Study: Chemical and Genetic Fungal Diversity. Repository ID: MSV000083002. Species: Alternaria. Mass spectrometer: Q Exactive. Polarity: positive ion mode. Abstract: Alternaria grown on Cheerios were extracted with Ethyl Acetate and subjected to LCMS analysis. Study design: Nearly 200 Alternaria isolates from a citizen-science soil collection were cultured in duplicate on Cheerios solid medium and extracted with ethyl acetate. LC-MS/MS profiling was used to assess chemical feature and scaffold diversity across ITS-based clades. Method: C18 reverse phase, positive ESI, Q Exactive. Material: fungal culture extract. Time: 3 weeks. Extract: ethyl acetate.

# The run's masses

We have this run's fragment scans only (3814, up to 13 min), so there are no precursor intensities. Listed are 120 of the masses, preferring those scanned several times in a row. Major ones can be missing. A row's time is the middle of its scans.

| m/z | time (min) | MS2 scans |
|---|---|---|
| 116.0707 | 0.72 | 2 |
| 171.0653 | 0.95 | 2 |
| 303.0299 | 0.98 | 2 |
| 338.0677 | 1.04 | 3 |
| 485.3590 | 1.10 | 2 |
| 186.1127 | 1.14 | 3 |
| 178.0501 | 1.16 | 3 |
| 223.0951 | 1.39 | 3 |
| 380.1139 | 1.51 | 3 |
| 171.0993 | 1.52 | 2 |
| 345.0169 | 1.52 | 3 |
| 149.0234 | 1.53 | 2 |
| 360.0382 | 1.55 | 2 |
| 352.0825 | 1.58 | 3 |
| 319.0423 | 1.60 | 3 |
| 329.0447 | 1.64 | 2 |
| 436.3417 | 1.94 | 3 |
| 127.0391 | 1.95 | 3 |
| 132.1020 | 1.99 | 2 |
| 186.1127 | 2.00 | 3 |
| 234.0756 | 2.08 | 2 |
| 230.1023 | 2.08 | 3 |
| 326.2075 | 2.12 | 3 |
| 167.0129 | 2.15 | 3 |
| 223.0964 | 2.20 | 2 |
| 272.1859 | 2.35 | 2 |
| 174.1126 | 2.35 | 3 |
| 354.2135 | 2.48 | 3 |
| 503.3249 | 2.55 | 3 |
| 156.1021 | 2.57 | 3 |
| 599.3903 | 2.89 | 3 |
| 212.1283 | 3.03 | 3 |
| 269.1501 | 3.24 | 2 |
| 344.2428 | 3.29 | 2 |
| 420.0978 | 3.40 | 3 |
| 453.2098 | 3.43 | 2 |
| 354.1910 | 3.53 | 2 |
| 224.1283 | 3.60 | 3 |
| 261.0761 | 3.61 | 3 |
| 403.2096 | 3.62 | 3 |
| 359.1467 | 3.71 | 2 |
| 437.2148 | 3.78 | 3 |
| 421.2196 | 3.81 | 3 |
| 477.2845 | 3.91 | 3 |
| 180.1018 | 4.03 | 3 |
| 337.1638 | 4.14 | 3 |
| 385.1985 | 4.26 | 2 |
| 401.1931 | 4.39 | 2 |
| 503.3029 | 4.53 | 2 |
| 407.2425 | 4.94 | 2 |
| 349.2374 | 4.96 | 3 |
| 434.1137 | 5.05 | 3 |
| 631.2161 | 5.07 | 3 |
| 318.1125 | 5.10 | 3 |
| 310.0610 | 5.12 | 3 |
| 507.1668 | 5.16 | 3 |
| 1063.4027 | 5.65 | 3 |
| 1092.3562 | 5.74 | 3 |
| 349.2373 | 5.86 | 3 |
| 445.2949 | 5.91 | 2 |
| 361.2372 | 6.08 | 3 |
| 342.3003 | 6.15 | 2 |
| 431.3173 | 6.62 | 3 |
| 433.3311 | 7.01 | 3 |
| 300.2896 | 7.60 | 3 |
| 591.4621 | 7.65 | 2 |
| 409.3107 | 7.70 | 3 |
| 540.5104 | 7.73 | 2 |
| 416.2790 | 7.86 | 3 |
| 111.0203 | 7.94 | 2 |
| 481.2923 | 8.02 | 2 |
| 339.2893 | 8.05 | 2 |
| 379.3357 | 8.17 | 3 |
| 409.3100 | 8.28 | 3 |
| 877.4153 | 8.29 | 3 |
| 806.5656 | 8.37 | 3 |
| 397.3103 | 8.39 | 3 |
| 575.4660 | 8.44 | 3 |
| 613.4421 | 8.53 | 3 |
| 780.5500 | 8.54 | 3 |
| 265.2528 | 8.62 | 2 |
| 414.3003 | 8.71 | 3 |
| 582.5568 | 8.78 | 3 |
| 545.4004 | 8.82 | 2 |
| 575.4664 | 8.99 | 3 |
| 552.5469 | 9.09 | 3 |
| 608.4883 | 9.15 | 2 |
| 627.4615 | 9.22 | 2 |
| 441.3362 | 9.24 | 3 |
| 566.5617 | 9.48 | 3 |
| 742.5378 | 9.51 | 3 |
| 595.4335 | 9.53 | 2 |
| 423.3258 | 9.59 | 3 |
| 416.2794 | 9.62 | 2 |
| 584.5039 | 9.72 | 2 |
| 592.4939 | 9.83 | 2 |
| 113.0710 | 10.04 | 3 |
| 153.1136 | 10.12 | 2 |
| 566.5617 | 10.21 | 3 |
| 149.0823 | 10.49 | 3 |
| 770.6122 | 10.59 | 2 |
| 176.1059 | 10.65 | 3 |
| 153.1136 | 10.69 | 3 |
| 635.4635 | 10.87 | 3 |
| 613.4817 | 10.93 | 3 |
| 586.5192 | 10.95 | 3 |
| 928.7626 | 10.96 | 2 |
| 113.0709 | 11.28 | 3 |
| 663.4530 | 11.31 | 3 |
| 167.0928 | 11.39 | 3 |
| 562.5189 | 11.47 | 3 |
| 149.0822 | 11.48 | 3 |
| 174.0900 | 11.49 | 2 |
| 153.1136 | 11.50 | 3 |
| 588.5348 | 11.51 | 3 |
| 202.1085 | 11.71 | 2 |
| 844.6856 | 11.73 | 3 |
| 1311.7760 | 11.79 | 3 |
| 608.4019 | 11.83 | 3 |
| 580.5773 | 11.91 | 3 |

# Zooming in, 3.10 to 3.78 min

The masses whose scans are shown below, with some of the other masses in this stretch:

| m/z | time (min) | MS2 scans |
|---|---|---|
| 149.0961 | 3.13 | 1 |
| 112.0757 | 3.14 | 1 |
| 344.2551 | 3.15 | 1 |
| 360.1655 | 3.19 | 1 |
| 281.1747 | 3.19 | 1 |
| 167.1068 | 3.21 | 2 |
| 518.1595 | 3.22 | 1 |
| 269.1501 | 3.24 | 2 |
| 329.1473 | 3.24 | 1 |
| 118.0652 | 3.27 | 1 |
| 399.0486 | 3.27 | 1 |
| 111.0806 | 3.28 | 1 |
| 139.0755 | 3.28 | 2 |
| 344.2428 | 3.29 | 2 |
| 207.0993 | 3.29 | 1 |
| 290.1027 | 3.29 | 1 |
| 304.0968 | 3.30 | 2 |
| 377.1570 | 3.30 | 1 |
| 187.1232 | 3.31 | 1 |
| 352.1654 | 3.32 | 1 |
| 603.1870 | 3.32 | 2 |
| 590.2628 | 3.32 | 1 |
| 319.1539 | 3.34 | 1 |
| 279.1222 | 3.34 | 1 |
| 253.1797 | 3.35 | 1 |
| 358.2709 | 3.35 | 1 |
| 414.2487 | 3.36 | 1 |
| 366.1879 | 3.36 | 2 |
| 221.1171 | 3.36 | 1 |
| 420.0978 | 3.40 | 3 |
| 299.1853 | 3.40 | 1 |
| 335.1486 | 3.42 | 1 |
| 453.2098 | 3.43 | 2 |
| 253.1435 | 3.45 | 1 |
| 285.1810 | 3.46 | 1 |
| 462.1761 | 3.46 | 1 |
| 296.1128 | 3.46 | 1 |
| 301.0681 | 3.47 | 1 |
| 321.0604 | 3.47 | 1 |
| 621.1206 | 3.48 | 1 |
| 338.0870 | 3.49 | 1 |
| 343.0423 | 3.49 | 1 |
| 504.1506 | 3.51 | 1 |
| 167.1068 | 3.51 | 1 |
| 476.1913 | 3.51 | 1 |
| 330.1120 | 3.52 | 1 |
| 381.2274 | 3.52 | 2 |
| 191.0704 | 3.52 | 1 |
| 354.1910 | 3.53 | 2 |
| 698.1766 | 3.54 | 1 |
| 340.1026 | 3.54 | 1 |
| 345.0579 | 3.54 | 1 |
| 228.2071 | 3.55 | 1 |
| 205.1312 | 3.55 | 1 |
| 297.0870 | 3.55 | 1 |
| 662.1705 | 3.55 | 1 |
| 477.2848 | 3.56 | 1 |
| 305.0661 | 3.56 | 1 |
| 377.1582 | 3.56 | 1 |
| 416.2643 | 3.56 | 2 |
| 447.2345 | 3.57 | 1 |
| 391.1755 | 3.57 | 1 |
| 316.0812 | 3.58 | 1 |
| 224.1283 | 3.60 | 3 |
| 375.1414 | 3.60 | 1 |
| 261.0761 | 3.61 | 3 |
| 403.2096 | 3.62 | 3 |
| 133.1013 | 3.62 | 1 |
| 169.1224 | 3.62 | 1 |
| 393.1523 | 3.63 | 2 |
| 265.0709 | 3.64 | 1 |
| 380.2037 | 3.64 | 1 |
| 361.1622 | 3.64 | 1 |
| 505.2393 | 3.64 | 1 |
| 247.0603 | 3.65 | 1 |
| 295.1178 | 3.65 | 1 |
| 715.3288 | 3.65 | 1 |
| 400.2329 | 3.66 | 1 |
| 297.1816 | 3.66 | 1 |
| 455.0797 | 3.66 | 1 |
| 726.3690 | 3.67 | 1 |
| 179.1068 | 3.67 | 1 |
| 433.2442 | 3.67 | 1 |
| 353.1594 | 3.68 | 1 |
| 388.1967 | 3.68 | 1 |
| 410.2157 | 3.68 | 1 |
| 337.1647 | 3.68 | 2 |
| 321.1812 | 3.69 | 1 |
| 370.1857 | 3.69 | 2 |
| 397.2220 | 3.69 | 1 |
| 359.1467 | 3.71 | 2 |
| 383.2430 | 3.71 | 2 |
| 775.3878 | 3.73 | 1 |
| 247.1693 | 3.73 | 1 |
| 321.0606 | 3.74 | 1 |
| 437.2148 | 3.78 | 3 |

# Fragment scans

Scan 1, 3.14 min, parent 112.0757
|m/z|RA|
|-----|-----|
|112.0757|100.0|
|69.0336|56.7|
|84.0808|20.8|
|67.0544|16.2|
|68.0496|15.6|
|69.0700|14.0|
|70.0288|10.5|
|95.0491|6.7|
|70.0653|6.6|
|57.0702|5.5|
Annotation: Composition C6H10NO+; not identified further.

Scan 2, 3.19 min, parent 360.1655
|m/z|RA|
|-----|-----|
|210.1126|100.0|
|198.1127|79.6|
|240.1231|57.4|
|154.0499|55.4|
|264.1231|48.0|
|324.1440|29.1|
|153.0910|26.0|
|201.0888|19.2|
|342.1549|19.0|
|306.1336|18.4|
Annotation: Composition C16H26NO8+; not identified further.

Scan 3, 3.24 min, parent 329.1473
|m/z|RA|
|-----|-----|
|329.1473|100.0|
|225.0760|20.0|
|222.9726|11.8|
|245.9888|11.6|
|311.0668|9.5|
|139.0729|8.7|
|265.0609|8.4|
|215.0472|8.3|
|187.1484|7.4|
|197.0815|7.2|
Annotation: Composition C16H22N2NaO4+; not identified further. Another ion of the same compound would help confirm this.

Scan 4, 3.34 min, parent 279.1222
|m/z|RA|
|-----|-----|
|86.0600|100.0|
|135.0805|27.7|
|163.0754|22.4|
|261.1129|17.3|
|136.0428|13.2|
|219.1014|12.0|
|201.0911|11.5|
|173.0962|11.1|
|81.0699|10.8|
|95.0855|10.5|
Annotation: Neutral losses: H2O to 261.1129, C2H4O2 to 219.1014. Ion C15H19O5+, likely [M+H]+ of C15H18O5; structure open.

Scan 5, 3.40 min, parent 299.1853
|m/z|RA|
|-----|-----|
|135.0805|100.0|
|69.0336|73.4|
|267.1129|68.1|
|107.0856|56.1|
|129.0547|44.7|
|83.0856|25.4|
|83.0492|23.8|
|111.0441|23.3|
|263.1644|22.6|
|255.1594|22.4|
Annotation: Composition C16H27O5+; not identified further.
Structure candidates for C16H26O5 [M+H]+, most likely first: 0.06 Artemether, COC1OC2OC3(C)CCC4C(C)CCC(C1C)C24OO3 | 0.04 CCC(C)C1OC2(C=CC1C)CC(O)CC(CC(=O)O)O2 | 0.90 other

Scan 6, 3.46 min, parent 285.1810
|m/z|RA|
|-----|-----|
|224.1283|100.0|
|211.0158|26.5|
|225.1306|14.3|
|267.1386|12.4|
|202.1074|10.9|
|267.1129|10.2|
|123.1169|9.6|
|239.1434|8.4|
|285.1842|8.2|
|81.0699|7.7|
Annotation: Ion formula probably C14H25N2O4+. The call may need more than this one scan.

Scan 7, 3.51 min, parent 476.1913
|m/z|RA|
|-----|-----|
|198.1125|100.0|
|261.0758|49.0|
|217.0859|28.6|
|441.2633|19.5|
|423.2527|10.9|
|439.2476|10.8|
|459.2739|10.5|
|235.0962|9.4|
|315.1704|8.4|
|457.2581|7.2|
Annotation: Fragments: 261.0758 C14H13O5+, 235.0962 C13H15O4+, 217.0859 C13H13O3+, 198.1125 C10H16NO3+. Ion formula probably C24H30NO9+.

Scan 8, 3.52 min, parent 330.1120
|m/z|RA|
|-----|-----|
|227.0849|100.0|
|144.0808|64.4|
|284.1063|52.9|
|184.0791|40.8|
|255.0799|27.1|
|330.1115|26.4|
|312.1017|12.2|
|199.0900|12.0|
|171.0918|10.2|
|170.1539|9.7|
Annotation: Neutral losses: H2O to 312.1017, CH2O2 to 284.1063, C2H5NO2 to 255.0799. Peaks explained: 284.1063 C12H18N3O3S+, 227.0849 C10H15N2O2S+, 144.0808 C10H10N+. Ion formula probably C13H20N3O5S+.

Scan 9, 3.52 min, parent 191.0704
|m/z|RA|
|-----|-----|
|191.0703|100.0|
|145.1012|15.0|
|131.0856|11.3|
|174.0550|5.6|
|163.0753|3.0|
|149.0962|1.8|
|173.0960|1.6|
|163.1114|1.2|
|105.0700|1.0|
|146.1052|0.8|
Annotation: Neutral losses: CO to 163.0753. Composition C11H11O3+; not identified further. A better scan would help confirm this.

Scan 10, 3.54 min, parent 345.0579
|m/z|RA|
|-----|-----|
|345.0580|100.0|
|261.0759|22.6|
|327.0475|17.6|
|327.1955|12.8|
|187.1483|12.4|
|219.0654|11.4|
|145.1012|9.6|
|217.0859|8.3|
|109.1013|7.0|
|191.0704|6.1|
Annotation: Neutral losses: H2O to 327.0475. Small ions: 109.1013 C8H13+.

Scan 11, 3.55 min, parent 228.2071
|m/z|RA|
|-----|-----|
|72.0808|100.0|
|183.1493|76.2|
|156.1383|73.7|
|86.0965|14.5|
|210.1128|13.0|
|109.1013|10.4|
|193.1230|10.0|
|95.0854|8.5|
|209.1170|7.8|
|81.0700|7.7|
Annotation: Neutral losses: C2H7N to 183.1493. Composition C12H26N3O+; not identified further. A better scan would help confirm this.

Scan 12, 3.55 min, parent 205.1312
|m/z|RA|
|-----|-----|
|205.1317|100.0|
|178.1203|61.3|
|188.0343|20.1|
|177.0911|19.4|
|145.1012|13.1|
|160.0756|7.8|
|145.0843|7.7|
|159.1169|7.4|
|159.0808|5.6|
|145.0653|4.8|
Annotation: Neutral losses: HCN to 178.1203. Ion formula probably C10H18N2NaO+. A better scan would help confirm this.

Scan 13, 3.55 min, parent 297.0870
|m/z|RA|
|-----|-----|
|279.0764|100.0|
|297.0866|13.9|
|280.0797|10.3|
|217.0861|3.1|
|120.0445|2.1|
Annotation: Neutral losses: H2O to 279.0764. Ion C16H13N2O4+, likely [M+H]+ of C16H12N2O4; structure open.
Structure candidates for C16H12N2O4 [M+H]+, most likely first: 0.13 3-hydroxy-3-(3-hydroxy-2-oxo-1H-indol-3-yl)-1H-indol-2-one, O=C1Nc2ccccc2C1(O)C1(O)C(=O)Nc2ccccc21 | 0.87 other

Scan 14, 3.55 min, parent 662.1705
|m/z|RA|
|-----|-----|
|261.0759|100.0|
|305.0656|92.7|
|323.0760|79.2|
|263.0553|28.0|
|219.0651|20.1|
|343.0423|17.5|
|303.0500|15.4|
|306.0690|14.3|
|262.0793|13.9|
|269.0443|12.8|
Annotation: No confident match or formula.

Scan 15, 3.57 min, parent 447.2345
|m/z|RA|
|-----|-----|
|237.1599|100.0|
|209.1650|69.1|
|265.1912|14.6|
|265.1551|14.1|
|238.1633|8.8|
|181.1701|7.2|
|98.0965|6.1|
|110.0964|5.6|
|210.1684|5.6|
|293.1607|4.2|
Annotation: Small ions: 110.0964 C7H12N+, 98.0965 C6H12N+. Candidate ion formulas, none certain: C21H39N2O4S2+, score 0.17.

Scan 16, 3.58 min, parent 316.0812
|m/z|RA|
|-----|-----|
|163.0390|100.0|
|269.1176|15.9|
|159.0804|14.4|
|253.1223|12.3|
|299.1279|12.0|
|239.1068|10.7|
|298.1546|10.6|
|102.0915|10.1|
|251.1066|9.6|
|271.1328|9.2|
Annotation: Ion formula probably C16H14NO6+.

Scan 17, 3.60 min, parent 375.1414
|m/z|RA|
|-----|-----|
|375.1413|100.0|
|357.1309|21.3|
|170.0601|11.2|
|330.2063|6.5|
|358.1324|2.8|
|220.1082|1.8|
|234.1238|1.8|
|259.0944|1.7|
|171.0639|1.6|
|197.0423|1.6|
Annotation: Neutral losses: H2O to 357.1309. Ion formula probably C18H24NaO7+. A better scan would help confirm this.
Structure candidates for C18H24O7 [M+Na]+, most likely first: 0.15 COC(=O)C1=CCC2C(C(=O)OC)CCC2(C)CC(O)=C1C(=O)OC | 0.85 other

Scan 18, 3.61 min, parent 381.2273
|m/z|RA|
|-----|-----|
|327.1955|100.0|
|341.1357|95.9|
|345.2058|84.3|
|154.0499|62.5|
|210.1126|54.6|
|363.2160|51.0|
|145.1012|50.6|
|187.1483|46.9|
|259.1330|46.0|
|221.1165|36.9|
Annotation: Ion C21H33O6+, likely [M+H]+ of C21H32O6; structure open.

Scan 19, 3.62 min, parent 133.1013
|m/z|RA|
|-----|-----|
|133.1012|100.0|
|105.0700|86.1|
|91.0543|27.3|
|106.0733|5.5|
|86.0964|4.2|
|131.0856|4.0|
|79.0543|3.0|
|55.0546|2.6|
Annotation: Fragments: 105.0700 C8H9+, 91.0543 C7H7+. Composition C10H13+; not identified further.

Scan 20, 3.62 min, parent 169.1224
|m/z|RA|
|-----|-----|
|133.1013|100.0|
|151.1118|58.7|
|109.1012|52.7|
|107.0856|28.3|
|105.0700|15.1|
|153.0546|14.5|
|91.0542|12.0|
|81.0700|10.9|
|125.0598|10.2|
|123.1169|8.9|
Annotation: Composition C10H17O2+; not identified further. Class: Lactones.

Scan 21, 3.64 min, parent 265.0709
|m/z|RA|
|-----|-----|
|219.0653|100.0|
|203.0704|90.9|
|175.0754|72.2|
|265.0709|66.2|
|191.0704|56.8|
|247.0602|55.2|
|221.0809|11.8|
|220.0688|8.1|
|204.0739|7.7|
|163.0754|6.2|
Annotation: Composition C13H13O6+; not identified further.

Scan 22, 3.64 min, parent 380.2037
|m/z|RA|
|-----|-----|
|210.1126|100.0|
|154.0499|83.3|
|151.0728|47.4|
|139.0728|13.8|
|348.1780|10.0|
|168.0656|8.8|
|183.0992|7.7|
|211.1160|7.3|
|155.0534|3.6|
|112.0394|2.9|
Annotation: Neutral losses: CH4O to 348.1780. Small ions: 168.0656 C8H10NO3+, 154.0499 C7H8NO3+.

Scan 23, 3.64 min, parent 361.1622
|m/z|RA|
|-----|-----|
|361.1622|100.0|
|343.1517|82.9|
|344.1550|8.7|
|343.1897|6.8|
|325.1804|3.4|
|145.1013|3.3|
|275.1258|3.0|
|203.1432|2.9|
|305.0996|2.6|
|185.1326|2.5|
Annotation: Neutral losses: H2O to 343.1517. Ion C18H26NaO6+, likely [M+Na]+ of C18H26O6; structure open.

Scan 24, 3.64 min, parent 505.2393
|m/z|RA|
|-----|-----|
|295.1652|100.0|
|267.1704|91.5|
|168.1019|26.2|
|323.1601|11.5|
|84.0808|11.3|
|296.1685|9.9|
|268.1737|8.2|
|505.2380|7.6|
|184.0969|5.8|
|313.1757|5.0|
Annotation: Small ions: 84.0808 C5H10N+. Candidate ion formulas, none certain: C22H37N2O11+, score 0.90; C23H41N2O6S2+, score 0.08. If right, neutral C22H36N2O11, [M+H]+.

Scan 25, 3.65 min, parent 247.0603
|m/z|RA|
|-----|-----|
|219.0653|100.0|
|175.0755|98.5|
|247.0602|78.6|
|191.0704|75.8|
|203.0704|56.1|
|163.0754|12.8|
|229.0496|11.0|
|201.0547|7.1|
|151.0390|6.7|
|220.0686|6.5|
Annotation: Fragments: 219.0653 C12H11O4+, 203.0704 C12H11O3+, 191.0704 C11H11O3+, 175.0755 C11H11O2+. Composition C13H11O5+; not identified further.

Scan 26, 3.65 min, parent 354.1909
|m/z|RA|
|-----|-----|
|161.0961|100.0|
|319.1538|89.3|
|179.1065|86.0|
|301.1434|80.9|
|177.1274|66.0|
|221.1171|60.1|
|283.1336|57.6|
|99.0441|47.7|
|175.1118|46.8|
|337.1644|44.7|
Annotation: Fragment formulas: 319.1538 C18H23O5+, 161.0961 C11H13O+. Composition C18H28NO6+; not identified further.

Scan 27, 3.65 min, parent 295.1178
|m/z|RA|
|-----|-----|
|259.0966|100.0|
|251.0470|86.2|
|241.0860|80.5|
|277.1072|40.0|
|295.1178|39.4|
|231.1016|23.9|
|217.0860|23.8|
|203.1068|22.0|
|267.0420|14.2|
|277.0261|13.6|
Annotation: Assigned ions: 259.0966 C15H15O4+, 241.0860 C15H13O3+. Ion C15H19O6+, likely [M+H]+ of C15H18O6; structure open.
Structure candidates for C15H18O6 [M+H]+, most likely first: 0.29 COc1cc(O)c2c(c1)C1CC(O)C(O)CC1(C)OC2=O | 0.03 Scytalol A, COc1cc(O)c2c(c1)C(O)C1CC(C)(O)OCC1C2=O | 0.68 other

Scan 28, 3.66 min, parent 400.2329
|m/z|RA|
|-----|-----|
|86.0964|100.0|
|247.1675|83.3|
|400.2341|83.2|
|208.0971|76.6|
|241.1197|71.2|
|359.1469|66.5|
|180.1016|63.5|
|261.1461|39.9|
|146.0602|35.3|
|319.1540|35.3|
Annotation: Composition C20H34NO7+; not identified further. A better scan would help confirm this.

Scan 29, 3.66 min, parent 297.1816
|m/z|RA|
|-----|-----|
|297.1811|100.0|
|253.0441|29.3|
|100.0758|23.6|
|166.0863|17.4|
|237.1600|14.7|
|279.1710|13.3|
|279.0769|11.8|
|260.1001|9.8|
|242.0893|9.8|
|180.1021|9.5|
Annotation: Neutral losses: H2O to 279.1710, C2H4O2 to 237.1600. Small ions: 100.0758 C5H10NO+.

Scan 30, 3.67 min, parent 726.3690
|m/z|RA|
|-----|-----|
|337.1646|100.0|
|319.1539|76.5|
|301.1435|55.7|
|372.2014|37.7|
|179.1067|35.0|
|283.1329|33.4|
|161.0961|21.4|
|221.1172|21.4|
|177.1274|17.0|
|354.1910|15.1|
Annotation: Candidate ion formulas, none certain: C36H56NO14+, score 0.60. If right, neutral C36H52O14, [M+NH4]+.

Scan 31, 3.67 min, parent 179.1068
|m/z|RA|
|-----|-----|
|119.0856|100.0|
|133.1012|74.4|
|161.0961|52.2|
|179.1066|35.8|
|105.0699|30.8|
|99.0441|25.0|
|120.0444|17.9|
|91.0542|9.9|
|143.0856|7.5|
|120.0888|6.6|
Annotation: Assigned product ions: 161.0961 C11H13O+, 133.1012 C10H13+, 119.0856 C9H11+, 105.0699 C8H9+, 99.0441 C5H7O2+, 91.0542 C7H7+. Composition C11H15O2+; not identified further.

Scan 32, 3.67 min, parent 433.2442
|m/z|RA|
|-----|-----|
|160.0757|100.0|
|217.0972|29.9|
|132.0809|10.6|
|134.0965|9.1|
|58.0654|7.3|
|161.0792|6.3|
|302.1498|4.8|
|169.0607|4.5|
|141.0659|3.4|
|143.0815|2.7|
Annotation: Fragments: 217.0972 C12H13N2O2+, 160.0757 C10H10NO+, 132.0809 C9H10N+. Ion formula probably C22H33N4O5+.
Structure candidates for C22H32N4O5 [M+H]+, most likely first: 0.22 CC(C)CC1NC(=O)C(C)N(C)C(=O)CNC(=O)C(C(O)c2ccccc2)N(C)C1=O | 0.78 other

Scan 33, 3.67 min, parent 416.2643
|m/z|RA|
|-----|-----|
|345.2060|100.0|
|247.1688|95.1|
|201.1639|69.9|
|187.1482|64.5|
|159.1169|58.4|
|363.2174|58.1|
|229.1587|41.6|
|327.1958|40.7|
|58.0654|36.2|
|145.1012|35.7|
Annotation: Composition C21H38NO7+; not identified further.

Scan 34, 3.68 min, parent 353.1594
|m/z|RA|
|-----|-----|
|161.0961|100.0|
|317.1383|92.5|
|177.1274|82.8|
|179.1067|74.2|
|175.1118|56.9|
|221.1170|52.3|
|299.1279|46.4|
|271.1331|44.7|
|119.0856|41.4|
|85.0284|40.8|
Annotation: Composition C18H25O7+; not identified further.

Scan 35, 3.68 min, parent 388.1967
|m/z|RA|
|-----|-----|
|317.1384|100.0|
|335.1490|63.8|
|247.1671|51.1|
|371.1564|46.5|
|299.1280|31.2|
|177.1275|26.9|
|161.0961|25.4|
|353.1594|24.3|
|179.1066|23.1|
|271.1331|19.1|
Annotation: Ion C18H30NO8+, likely [M+NH4]+ of C18H26O8; structure open.

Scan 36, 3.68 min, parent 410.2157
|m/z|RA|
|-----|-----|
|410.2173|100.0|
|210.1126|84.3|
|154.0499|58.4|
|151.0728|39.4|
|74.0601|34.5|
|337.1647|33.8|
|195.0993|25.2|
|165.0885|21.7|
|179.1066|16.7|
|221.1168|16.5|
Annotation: Small ions: 154.0499 C7H8NO3+, 74.0601 C3H8NO+.

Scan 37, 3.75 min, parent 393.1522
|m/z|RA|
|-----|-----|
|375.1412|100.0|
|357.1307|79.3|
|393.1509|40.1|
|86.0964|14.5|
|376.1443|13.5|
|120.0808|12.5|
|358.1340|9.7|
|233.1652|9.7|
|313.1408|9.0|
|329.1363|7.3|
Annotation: Appears at about the same time as scan 35, and together they fit one molecule, C18H26O8, as [M+NH4]+ there and [M+Na]+ here. Without that clue: Neutral losses: H2O to 375.1412, 2 H2O to 357.1307. Small ions: 120.0808 C8H10N+, 86.0964 C5H12N+.

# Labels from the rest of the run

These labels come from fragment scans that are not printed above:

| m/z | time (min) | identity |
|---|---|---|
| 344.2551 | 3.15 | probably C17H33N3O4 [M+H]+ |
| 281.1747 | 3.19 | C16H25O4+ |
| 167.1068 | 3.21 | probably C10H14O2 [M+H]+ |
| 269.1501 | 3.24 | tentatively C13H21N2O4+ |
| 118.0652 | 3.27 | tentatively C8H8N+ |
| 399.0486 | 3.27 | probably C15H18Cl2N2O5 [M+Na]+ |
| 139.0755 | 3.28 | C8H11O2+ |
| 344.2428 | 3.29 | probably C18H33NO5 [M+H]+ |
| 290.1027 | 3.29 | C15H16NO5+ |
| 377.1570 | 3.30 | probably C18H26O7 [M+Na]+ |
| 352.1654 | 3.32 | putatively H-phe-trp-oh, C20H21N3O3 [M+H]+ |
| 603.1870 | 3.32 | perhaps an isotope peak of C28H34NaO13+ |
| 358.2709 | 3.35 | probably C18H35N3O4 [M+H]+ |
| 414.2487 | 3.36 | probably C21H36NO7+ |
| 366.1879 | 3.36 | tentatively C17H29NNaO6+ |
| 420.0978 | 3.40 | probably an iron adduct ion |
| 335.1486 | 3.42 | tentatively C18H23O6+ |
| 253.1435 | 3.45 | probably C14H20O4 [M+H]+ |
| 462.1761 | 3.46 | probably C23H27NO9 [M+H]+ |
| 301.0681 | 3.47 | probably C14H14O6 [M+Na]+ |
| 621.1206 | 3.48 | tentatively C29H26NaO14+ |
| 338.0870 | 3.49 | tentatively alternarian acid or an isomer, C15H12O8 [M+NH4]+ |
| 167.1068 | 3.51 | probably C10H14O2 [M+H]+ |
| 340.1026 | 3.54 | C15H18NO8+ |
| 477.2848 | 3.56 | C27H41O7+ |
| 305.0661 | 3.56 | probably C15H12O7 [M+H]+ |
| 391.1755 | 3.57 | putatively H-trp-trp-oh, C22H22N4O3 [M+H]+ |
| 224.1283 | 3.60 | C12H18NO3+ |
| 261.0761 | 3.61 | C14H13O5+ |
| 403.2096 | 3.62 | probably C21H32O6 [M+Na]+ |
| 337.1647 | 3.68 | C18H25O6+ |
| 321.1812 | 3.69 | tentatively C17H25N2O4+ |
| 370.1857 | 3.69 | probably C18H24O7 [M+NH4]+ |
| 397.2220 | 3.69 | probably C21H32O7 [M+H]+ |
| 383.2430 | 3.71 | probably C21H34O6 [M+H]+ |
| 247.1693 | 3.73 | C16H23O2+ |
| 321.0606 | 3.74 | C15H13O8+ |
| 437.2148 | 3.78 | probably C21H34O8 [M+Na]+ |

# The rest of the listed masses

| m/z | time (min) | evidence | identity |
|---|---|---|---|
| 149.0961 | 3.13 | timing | probably [M+H-H2O]+ of the molecule that gives 167.1068 (C10H14O2) |
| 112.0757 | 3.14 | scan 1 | C6H10NO+ |
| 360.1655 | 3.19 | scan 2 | C16H26NO8+ |
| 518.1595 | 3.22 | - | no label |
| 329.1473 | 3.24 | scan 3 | probably C16H22N2NaO4+ |
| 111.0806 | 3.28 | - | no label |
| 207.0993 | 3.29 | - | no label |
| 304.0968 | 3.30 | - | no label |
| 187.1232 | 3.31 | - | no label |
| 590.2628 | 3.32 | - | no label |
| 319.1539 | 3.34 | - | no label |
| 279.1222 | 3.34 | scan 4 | probably C15H18O5 [M+H]+ |
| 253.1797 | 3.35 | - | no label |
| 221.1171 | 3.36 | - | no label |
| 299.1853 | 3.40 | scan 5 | C16H27O5+ |
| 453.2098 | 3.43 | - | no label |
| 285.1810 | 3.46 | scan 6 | tentatively C14H25N2O4+ |
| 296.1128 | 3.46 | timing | probably [M+NH4]+ of the molecule that gives 301.0681 (C14H14O6) |
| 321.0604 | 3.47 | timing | probably [M+H]+ of the molecule that gives 338.0870 (tentatively alternarian acid or an isomer) |
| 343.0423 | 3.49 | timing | probably [M+Na]+ of the molecule that gives 338.0870 (tentatively alternarian acid or an isomer) |
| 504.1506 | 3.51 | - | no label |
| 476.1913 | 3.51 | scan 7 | tentatively C24H30NO9+ |
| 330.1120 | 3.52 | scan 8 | tentatively C13H20N3O5S+ |
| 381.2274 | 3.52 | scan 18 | probably C21H32O6 [M+H]+ |
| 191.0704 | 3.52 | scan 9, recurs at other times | probably C11H11O3+ (perhaps background, or a peak's tail) |
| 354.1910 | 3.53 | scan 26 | C18H28NO6+ |
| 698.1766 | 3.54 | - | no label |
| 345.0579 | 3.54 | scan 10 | no label |
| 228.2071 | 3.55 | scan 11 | probably C12H26N3O+ |
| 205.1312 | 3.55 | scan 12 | tentatively C10H18N2NaO+ |
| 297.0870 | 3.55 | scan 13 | probably C16H12N2O4 [M+H]+ |
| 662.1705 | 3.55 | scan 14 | no label |
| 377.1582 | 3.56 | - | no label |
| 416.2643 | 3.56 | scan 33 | C21H38NO7+ |
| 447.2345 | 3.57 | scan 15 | no label |
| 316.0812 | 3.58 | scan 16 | tentatively C16H14NO6+ |
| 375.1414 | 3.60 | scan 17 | tentatively C18H24NaO7+ |
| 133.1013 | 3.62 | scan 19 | C10H13+ |
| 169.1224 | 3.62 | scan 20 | C10H17O2+ |
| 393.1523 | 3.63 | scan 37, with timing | probably [M+Na]+ of the molecule that gives 388.1967 (C18H26O8) |
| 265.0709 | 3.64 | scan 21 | C13H13O6+ |
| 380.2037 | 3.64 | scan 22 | no label |
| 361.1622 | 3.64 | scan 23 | probably C18H26O6 [M+Na]+ |
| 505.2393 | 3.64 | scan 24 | no label |
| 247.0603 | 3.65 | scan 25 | C13H11O5+ |
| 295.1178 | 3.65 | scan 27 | probably C15H18O6 [M+H]+ |
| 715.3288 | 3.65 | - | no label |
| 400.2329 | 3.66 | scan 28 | probably C20H34NO7+ |
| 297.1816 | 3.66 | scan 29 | no label |
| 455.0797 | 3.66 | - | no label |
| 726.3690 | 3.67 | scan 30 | no label |
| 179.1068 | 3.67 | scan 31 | C11H15O2+ |
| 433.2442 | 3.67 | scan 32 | tentatively C22H33N4O5+ |
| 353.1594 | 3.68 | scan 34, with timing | probably [M+H-H2O]+ of the molecule that gives 388.1967 (C18H26O8) |
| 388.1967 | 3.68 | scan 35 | probably C18H26O8 [M+NH4]+ |
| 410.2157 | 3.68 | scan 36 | no label |
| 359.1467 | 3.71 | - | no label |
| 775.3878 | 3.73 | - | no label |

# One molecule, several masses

- At 3.21 min, 2 masses probably come from one molecule, C10H14O2: 167.1068 [M+H]+ and 149.0961 [M+H-H2O]+.
- At 3.47 min, 2 masses probably come from one molecule, C14H14O6: 301.0681 [M+Na]+ and 296.1128 [M+NH4]+.
- At 3.49 min, 3 masses probably come from one molecule, tentatively alternarian acid or an isomer (C15H12O8): 338.0870 [M+NH4]+, 321.0604 [M+H]+ and 343.0423 [M+Na]+.
- At 3.68 min, 3 masses probably come from one molecule, C18H26O8: 388.1967 [M+NH4]+, 393.1523 [M+Na]+ and 353.1594 [M+H-H2O]+.